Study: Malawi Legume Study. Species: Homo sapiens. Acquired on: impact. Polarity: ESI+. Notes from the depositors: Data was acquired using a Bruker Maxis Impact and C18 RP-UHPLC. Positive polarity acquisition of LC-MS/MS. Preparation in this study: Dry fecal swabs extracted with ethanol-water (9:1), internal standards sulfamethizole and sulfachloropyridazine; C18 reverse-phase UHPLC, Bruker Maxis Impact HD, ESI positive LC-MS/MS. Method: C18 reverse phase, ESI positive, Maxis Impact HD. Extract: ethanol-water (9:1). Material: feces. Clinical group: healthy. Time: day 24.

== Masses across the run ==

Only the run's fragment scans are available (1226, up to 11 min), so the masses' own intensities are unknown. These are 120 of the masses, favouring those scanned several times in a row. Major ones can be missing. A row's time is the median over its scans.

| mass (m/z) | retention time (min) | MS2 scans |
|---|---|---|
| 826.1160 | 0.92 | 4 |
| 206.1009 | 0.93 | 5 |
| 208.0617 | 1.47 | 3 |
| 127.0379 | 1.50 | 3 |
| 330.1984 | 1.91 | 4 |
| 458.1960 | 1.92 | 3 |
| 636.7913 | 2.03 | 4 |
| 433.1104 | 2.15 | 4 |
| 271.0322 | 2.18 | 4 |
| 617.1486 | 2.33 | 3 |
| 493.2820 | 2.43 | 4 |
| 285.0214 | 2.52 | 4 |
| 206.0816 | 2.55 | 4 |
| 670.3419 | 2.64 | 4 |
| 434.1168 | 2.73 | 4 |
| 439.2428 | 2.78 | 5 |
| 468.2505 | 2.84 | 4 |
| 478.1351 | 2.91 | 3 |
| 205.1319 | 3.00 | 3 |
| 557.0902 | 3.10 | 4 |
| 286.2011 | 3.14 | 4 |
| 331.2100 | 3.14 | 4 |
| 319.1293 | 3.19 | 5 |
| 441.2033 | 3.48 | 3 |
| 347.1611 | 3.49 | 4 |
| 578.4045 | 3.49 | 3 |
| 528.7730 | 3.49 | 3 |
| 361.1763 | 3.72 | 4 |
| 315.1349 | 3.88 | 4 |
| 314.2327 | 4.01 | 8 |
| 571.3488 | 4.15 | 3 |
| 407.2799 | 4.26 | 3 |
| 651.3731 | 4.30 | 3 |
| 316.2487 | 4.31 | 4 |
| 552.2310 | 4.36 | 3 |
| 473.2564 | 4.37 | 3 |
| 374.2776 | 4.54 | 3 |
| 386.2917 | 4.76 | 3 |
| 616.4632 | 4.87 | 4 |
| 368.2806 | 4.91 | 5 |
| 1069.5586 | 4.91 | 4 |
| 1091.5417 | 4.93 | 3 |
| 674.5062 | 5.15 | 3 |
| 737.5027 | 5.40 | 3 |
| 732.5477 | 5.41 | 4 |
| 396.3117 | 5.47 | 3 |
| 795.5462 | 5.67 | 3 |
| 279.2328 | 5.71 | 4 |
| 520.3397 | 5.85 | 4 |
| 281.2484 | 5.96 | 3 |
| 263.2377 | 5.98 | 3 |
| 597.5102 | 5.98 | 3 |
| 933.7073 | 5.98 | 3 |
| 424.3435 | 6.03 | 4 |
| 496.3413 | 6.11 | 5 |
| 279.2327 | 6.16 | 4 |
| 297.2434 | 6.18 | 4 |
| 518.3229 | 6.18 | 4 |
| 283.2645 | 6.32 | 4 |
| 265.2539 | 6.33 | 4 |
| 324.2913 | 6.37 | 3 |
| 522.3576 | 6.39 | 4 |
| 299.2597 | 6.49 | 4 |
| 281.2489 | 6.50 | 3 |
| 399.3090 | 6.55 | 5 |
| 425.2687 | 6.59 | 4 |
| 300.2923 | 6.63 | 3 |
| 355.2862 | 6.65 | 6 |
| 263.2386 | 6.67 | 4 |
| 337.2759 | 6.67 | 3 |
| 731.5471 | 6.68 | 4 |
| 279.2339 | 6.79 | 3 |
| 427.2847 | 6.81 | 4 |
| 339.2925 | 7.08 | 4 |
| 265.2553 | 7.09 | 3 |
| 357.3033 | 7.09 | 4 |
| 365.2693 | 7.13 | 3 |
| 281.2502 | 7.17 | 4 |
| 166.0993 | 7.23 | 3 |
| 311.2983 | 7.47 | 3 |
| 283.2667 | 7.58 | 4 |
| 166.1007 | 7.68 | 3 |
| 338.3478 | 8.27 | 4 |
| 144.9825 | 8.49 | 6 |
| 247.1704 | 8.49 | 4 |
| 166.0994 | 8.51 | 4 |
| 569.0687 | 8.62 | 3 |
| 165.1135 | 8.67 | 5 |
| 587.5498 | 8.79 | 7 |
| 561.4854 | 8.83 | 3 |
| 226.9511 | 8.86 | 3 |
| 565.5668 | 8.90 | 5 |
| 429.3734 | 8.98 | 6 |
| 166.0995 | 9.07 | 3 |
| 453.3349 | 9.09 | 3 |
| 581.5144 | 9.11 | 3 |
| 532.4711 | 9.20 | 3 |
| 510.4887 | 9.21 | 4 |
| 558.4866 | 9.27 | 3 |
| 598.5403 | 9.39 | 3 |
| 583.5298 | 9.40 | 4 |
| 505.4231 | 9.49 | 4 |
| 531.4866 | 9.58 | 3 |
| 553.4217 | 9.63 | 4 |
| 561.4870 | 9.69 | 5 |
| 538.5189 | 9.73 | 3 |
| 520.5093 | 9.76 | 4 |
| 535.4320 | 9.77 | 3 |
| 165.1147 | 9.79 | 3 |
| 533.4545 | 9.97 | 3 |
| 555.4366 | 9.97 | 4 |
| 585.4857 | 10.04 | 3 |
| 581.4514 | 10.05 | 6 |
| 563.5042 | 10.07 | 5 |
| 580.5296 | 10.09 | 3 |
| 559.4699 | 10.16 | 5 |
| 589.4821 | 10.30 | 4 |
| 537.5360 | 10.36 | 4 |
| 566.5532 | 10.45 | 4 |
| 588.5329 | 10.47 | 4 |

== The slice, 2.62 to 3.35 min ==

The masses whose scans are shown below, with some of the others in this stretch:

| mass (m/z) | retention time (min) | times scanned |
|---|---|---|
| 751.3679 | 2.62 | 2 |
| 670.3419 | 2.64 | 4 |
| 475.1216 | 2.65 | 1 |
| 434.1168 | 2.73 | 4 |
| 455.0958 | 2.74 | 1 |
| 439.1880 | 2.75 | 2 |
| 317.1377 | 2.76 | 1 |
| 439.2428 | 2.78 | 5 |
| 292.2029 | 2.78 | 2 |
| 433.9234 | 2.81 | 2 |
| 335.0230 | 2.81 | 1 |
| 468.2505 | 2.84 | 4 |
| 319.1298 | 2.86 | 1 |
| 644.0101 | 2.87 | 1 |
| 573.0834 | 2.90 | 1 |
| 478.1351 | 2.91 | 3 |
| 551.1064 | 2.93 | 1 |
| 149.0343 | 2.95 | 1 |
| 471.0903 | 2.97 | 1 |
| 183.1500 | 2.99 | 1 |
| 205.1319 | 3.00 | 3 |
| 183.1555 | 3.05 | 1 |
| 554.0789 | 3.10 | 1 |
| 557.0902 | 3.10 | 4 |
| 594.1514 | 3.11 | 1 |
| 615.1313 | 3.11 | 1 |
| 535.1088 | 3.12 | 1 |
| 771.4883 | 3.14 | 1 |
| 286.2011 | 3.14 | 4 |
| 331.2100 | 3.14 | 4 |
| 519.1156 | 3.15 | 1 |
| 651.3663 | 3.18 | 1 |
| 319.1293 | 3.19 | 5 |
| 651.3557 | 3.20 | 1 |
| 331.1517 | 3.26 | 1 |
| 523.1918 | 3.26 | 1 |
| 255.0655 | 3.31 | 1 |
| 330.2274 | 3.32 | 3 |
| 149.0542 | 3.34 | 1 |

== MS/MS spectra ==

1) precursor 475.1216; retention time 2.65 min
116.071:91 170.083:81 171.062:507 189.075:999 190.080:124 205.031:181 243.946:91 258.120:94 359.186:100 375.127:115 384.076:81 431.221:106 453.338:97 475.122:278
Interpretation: Small ions: 170.083 C8H12NO3+, 116.071 C5H10NO2+. No confident formula. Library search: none.

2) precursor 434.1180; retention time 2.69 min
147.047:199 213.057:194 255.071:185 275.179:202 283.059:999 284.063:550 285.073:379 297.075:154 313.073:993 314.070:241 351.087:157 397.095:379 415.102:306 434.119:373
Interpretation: Reads as metal adduct ion.

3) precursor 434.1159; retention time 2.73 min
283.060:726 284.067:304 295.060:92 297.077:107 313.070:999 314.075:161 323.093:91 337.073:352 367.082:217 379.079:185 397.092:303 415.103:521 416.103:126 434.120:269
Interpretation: Reads as metal adduct ion.

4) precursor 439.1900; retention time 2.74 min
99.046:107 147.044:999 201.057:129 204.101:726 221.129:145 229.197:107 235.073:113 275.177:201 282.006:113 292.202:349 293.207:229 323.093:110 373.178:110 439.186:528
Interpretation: Ion formula probably C24H27N2O6+. A better scan would help confirm this.
Peak formulas, by exact mass:
439.186 = C24H27N2O6+ (precursor)
373.178 = C20H25N2O5+ (loss of C4H2O)
323.093 = C19H15O5+
275.177 = C16H23N2O2+
235.073 = C11H11N2O4+
221.129 = C12H17N2O2+
147.044 = C9H7O2+

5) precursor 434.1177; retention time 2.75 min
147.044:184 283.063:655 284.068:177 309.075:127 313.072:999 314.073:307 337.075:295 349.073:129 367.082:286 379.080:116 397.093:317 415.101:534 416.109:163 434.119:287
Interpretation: Reads as metal adduct ion.

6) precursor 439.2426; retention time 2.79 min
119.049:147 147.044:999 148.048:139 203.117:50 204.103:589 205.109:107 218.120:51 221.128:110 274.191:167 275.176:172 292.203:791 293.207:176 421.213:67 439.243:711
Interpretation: [M+H]+ of C25H31N3O4; probably Dicoumaroyl Spermidine, O=C(C=Cc1ccc(O)cc1)NCCCCNCCCNC(=O)C=Cc1ccc(O)cc1 or a near isomer. The selected precursor is its M+1 isotope peak.

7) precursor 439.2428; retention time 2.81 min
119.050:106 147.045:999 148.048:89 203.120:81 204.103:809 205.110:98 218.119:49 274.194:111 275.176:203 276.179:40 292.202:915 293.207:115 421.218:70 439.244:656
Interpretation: Tentatively Dicoumaroyl Spermidine, O=C(C=Cc1ccc(O)cc1)NCCCCNCCCNC(=O)C=Cc1ccc(O)cc1 or a related isomer (C25H31N3O4, [M+H]+). The selected precursor is its M+1 isotope peak.

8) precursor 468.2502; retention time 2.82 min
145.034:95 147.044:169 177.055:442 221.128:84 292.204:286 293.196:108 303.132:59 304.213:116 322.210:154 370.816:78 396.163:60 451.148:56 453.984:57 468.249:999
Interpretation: C26H34N3O5+; most likely C26H33N3O5 as [M+H]+. No structure assigned.
Chance of each structure for C26H33N3O5 [M+H]+:
COc1cc(C=CC(=O)N(CCCN)CCCCNC(=O)C=Cc2ccc(O)cc2)ccc1O (0.14)
COc1cc(C=CC(=O)N(CCCCN)CCCNC(=O)C=Cc2ccc(O)cc2)ccc1O (0.14)
COc1cc(C=CC(=O)NCCCCN(CCCN)C(=O)C=Cc2ccc(O)cc2)ccc1O (0.07)
COc1cc(C=CC(=O)NCCCN(CCCCN)C(=O)C=Cc2ccc(O)cc2)ccc1O (0.04)
other (0.61)
Peak formulas, by exact mass:
468.249 = C26H34N3O5+ (precursor)
292.204 = C16H26N3O2+
177.055 = C10H9O3+
147.044 = C9H7O2+

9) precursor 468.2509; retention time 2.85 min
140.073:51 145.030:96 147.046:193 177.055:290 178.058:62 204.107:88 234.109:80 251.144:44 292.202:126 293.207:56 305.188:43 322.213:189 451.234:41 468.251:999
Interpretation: Tentatively COc1cc(C=CC(=O)NCCCNCCCCNC(=O)C=Cc2ccc(O)cc2)ccc1O or a related isomer (C26H33N3O5, [M+H]+).
Chance of each structure for C26H33N3O5 [M+H]+:
COc1cc(C=CC(=O)NCCCNCCCCNC(=O)C=Cc2ccc(O)cc2)ccc1O (0.18)
COc1cc(C=CC(=O)NCCCCNCCCNC(=O)C=Cc2ccc(O)cc2)ccc1O (0.10)
COc1cc(C=CC(=O)N(CCCCN)CCCNC(=O)C=Cc2ccc(O)cc2)ccc1O (0.10)
COc1cc(C=CC(=O)N(CCCN)CCCCNC(=O)C=Cc2ccc(O)cc2)ccc1O (0.09)
COc1cc(C=CC(=O)NCCCN(CCCCN)C(=O)C=Cc2ccc(O)cc2)ccc1O (0.08)
other (0.45)
Peak formulas, by exact mass:
468.251 = C26H34N3O5+ (precursor)
322.213 = C17H28N3O3+
305.188 = C17H25N2O3+
292.202 = C16H26N3O2+
251.144 = C18H19O+
234.109 = C8H16N3O5+
177.055 = C10H9O3+
145.030 = C9H5O2+

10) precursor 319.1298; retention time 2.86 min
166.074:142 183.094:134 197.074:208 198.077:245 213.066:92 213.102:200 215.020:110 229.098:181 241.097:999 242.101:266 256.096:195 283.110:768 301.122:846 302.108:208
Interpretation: C16H19N2O5+; most likely C16H18N2O5 as [M+H]+. No structure assigned. A better scan would help confirm this.
Chance of each structure for C16H18N2O5 [M+H]+:
C=CC1=C(C)C(=O)NC1(O)C=C1NC(=O)C(CCC(=O)O)=C1C (0.17)
C=CC1=C(C)C(=O)NC1=CC1(O)NC(=O)C(CCC(=O)O)=C1C (0.07)
C=CC1=C(C)C(O)(C=C2NC(=O)C(CCC(=O)O)=C2C)NC1=O (0.05)
other (0.71)
Peak formulas, by exact mass:
283.110 = C16H15N2O3+ (loss of 2 H2O)
256.096 = C15H14NO3+ (loss of CH5NO2)
241.097 = C14H13N2O2+ (loss of C2H6O3)
229.098 = C13H13N2O2+ (loss of C3H6O3)
213.102 = C13H13N2O+
213.066 = C12H9N2O2+
198.077 = C9H12NO4+
166.074 = C8H10N2O2+•

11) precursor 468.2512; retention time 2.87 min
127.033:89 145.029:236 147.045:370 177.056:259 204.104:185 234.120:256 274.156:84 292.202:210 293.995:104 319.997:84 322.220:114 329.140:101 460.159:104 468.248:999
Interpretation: Tentatively COc1cc(C=CC(=O)NCCCCNCCCNC(=O)C=Cc2ccc(O)cc2)ccc1O or a related isomer (C26H33N3O5, [M+H]+).
Chance of each structure for C26H33N3O5 [M+H]+:
COc1cc(C=CC(=O)NCCCCNCCCNC(=O)C=Cc2ccc(O)cc2)ccc1O (0.09)
COc1cc(C=CC(=O)N(CCCCN)CCCNC(=O)C=Cc2ccc(O)cc2)ccc1O (0.07)
COc1cc(C=CC(=O)N(CCCN)CCCCNC(=O)C=Cc2ccc(O)cc2)ccc1O (0.07)
COc1cc(C=CC(=O)NCCCCN(CCCN)C(=O)C=Cc2ccc(O)cc2)ccc1O (0.05)
COc1cc(C=CC(=O)NCCCN(CCCCN)C(=O)C=Cc2ccc(O)cc2)ccc1O (0.04)
other (0.68)
Peak formulas, by exact mass:
468.248 = C26H34N3O5+ (precursor)
329.140 = C19H21O5+
322.220 = C22H28NO+
292.202 = C16H26N3O2+
274.156 = C15H20N3O2+
204.104 = C12H14NO2+
177.056 = C10H9O3+
147.045 = C9H7O2+
145.029 = C9H5O2+

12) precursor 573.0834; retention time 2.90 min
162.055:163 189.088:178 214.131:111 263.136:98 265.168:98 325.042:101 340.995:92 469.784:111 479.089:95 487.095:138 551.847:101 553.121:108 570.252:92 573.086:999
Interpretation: Ion formula probably C24H22NaO15+. A better scan would help confirm this.

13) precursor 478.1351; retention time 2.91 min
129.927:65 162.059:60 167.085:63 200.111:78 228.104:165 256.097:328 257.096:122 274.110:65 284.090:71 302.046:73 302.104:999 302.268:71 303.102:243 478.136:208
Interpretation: The ion is C22H24NO11+. A better scan would help confirm this.
Peak formulas, by exact mass:
478.136 = C22H24NO11+ (precursor)
303.102 = C20H15O3+
302.104 = C16H16NO5+
274.110 = C15H16NO4+
257.096 = C19H13O+
256.097 = C15H14NO3+
228.104 = C14H14NO2+

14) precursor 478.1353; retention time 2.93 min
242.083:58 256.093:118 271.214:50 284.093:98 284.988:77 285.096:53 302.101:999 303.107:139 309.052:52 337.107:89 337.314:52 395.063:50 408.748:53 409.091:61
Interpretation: Ion formula probably C22H24NO11+. A better scan would help confirm this.
Peak formulas, by exact mass:
395.063 = C17H15O11+ (loss of C5H9N)
337.107 = C20H17O5+
302.101 = C13H18O8+•
284.093 = C16H14NO4+
242.083 = C14H12NO3+

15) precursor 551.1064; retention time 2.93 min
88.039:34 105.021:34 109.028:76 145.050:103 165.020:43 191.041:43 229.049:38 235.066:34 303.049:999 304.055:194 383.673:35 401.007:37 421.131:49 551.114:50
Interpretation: C24H23O15+; most likely C24H22O15 as [M+H]+. No structure assigned.

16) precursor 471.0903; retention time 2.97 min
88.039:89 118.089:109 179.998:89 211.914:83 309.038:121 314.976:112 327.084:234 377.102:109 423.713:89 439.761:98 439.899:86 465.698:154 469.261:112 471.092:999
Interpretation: Mass differences fit C6H10O5 to 309.038. Small ions: 88.039 C3H6NO2+. No confident formula. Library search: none.

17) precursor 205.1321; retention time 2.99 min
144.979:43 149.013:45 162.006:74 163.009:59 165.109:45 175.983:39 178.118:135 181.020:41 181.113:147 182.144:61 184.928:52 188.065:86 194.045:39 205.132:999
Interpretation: Ion formula probably C10H18N2NaO+. A better scan would help confirm this.

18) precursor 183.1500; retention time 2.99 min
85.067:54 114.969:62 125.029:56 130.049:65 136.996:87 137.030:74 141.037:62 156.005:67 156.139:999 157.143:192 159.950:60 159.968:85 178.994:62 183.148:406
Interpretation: C10H19N2O+; most likely C10H18N2O as [M+H]+. No structure assigned. A better scan would help confirm this.
Peak formulas, by exact mass:
156.139 = C9H18NO+ (loss of HCN)

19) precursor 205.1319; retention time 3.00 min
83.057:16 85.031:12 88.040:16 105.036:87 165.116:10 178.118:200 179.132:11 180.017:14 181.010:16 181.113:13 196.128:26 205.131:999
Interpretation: Comes out with scan 18, and together they fit one molecule, C10H18N2O, as [M+H]+ there and [M+Na]+ here. The ion is then C10H18N2NaO+.

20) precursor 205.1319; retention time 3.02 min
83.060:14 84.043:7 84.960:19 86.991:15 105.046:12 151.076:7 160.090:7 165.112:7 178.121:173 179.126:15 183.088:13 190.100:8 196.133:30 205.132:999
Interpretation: Comes out with scan 18, and the two masses fit one molecule, C10H18N2O, as [M+H]+ there and [M+Na]+ here. That would make the ion C10H18N2NaO+.
Peak formulas, by exact mass:
205.132 = C10H18N2NaO+ (precursor)
178.121 = C9H17NNaO+ (loss of HCN)
84.043 = C2H7NNaO+
83.060 = C4H7N2+

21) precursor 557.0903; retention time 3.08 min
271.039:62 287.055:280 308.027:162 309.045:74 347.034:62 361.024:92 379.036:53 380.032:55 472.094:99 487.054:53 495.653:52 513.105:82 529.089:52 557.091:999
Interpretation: Ion formula probably C24H22NaO14+.

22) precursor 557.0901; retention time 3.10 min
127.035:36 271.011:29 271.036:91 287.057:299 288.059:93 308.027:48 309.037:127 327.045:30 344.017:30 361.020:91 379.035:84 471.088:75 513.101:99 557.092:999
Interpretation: Ion formula probably C24H22NaO14+.
Chance of each structure for C24H22O14 [M+Na]+:
Luteolin 7-O-(6''-malonylglucoside), O=C(O)CC(=O)OCC1OC(Oc2cc(O)c3c(=O)cc(-c4ccc(O)c(O)c4)oc3c2)C(O)C(O)C1O (0.21)
O=C(O)CC(=O)OCC1OC(Oc2cc(O)c3c(=O)c(O)c(-c4ccc(O)cc4)oc3c2)C(O)C(O)C1O (0.10)
O=C1C=CC(O)(c2coc3cc(OC4OC(COC(=O)CC(=O)O)C(O)C(O)C4O)cc(O)c3c2=O)C=C1 (0.06)
O=C(O)CC(=O)OCC1OC(c2c(O)cc3oc(-c4ccc(O)c(O)c4)cc(=O)c3c2O)C(O)C(O)C1O (0.06)
other (0.57)
Peak formulas, by exact mass:
557.092 = C24H22NaO14+ (precursor)
513.101 = C23H22NaO12+ (loss of CO2)
309.037 = C15H10NaO6+
287.057 = C15H11O6+
271.011 = C10H7O9+

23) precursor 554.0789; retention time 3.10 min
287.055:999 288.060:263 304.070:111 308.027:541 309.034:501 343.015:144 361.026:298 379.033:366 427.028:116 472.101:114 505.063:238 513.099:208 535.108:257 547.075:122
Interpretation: Ranked ion formulas (unconfirmed): C14H26N3O16P2+ 0.09. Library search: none.

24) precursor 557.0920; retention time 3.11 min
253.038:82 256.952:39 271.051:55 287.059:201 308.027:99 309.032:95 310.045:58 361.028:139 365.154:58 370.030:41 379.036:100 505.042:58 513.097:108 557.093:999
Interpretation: Ion formula probably C24H22NaO14+. A better scan would help confirm this.

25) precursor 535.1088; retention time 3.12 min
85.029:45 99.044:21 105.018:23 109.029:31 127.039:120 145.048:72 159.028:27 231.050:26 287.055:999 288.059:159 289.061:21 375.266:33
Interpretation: The ion is C24H23O14+. Class: Flavonoids.
Peak formulas, by exact mass:
287.055 = C15H11O6+
127.039 = C6H7O3+
85.029 = C4H5O2+

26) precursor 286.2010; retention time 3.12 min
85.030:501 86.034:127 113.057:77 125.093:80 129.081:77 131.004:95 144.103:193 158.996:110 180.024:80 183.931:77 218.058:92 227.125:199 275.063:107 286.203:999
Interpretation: The ion is C15H28NO4+.

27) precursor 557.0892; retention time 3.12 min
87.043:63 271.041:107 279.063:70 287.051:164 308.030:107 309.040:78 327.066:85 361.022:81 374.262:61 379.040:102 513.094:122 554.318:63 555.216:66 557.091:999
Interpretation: Ion formula probably C24H22NaO14+.

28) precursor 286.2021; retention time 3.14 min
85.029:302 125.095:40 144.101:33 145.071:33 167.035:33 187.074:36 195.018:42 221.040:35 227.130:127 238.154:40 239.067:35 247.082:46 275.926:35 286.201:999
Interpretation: Fragments are those of a acylcarnitine. Mass fits CAR 8:1, C15H27NO4, as [M+H]+.
Peak formulas, by exact mass:
286.201 = C15H28NO4+ (precursor)
227.130 = C12H19O4+ (loss of C3H9N)
85.029 = C4H5O2+

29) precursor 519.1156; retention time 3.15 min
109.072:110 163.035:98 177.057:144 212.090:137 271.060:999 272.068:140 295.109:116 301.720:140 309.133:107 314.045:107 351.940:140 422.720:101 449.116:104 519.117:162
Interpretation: Ion formula probably C24H23O13+.
Peak formulas, by exact mass:
519.117 = C24H23O13+ (precursor)
314.045 = C16H10O7+•
272.068 = C15H12O5+•
271.060 = C15H11O5+

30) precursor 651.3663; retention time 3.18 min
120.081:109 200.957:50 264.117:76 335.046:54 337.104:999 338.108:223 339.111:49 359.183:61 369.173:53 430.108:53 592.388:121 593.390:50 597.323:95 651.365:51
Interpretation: Ion formula probably C32H51N4O10+. A better scan would help confirm this.
Chance of each structure for C32H50N4O10 [M+H]+:
CC(C)CC(NC(=O)C(Cc1ccccc1)NCC(=O)C(O)C(O)C(O)CO)C(=O)NC(CC(C)C)C(=O)N1CCCC1C(=O)O (in silico) (0.11)
other (0.89)
Peak formulas, by exact mass:
651.365 = C32H51N4O10+ (precursor)
369.173 = C22H25O5+
359.183 = C16H27N2O7+
120.081 = C8H10N+

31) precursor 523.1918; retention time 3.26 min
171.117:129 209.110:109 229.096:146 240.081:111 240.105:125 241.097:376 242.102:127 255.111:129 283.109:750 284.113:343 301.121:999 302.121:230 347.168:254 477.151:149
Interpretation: Mass differences fit C2H6O to 477.151. No confident formula. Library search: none.

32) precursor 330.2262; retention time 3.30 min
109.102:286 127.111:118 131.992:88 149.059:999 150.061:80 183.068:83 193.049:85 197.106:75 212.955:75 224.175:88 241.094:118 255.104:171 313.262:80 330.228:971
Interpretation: Ion formula probably C17H32NO5+. A better scan would help confirm this.

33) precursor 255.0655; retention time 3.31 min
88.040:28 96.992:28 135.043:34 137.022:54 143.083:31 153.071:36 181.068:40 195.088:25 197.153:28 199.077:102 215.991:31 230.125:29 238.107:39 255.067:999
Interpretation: C15H11O4+; most likely C15H10O4 as [M+H]+. No structure assigned.

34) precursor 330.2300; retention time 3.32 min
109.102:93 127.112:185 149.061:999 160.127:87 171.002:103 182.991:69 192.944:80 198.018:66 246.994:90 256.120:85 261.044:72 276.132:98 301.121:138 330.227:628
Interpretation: Ion formula probably C17H32NO5+. A better scan would help confirm this.
Peak formulas, by exact mass:
149.061 = C9H9O2+
127.112 = C8H15O+
109.102 = C8H13+

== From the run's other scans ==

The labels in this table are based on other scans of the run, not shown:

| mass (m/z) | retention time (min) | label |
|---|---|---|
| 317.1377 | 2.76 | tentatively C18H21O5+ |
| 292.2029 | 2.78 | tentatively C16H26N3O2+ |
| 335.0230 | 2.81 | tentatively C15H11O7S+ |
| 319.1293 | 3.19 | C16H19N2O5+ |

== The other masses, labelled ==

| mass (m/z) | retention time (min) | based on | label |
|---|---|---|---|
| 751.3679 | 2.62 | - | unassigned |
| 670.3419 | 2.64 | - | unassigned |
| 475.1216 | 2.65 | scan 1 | unassigned |
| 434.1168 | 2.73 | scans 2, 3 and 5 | probably a metal adduct ion |
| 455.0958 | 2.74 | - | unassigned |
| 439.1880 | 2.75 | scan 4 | tentatively C24H27N2O6+ |
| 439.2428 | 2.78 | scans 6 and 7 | perhaps an isotope peak of C25H32N3O4+ |
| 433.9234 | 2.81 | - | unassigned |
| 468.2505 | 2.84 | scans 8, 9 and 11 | tentatively COc1cc(C=CC(=O)NCCCNCCCCNC(=O)C=Cc2ccc(O)cc2)ccc1O or an isomer, C26H33N3O5 [M+H]+ |
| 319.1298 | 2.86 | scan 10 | probably C16H18N2O5 [M+H]+ |
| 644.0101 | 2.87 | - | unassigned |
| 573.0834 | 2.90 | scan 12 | tentatively C24H22NaO15+ |
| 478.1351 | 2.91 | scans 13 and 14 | probably C22H24NO11+ |
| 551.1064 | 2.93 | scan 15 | probably C24H22O15 [M+H]+ |
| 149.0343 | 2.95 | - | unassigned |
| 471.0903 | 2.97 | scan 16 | unassigned |
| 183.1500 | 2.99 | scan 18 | probably C10H18N2O [M+H]+ |
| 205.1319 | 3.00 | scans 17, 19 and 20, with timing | probably [M+Na]+ of the molecule that gives 183.1500 (C10H18N2O) |
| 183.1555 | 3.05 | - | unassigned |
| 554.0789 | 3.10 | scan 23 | unassigned |
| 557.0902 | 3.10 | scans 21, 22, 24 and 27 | tentatively C24H22NaO14+ |
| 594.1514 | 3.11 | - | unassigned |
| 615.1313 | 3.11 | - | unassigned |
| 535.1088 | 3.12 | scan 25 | C24H23O14+ |
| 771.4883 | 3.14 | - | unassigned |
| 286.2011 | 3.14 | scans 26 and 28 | CAR 8:1, C15H27NO4 [M+H]+ |
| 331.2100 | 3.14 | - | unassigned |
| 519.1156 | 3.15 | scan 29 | tentatively C24H23O13+ |
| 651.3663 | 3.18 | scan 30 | tentatively C32H51N4O10+ |
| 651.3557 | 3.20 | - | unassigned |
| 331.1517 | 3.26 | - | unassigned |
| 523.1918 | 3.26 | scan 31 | unassigned |
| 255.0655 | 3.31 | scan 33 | probably C15H10O4 [M+H]+ |
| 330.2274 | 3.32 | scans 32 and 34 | tentatively C17H32NO5+ |
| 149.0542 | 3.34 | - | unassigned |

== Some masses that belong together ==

- At 2.99 min, 2 masses probably come from one molecule, C10H18N2O: 183.1500 [M+H]+ and 205.1319 [M+Na]+.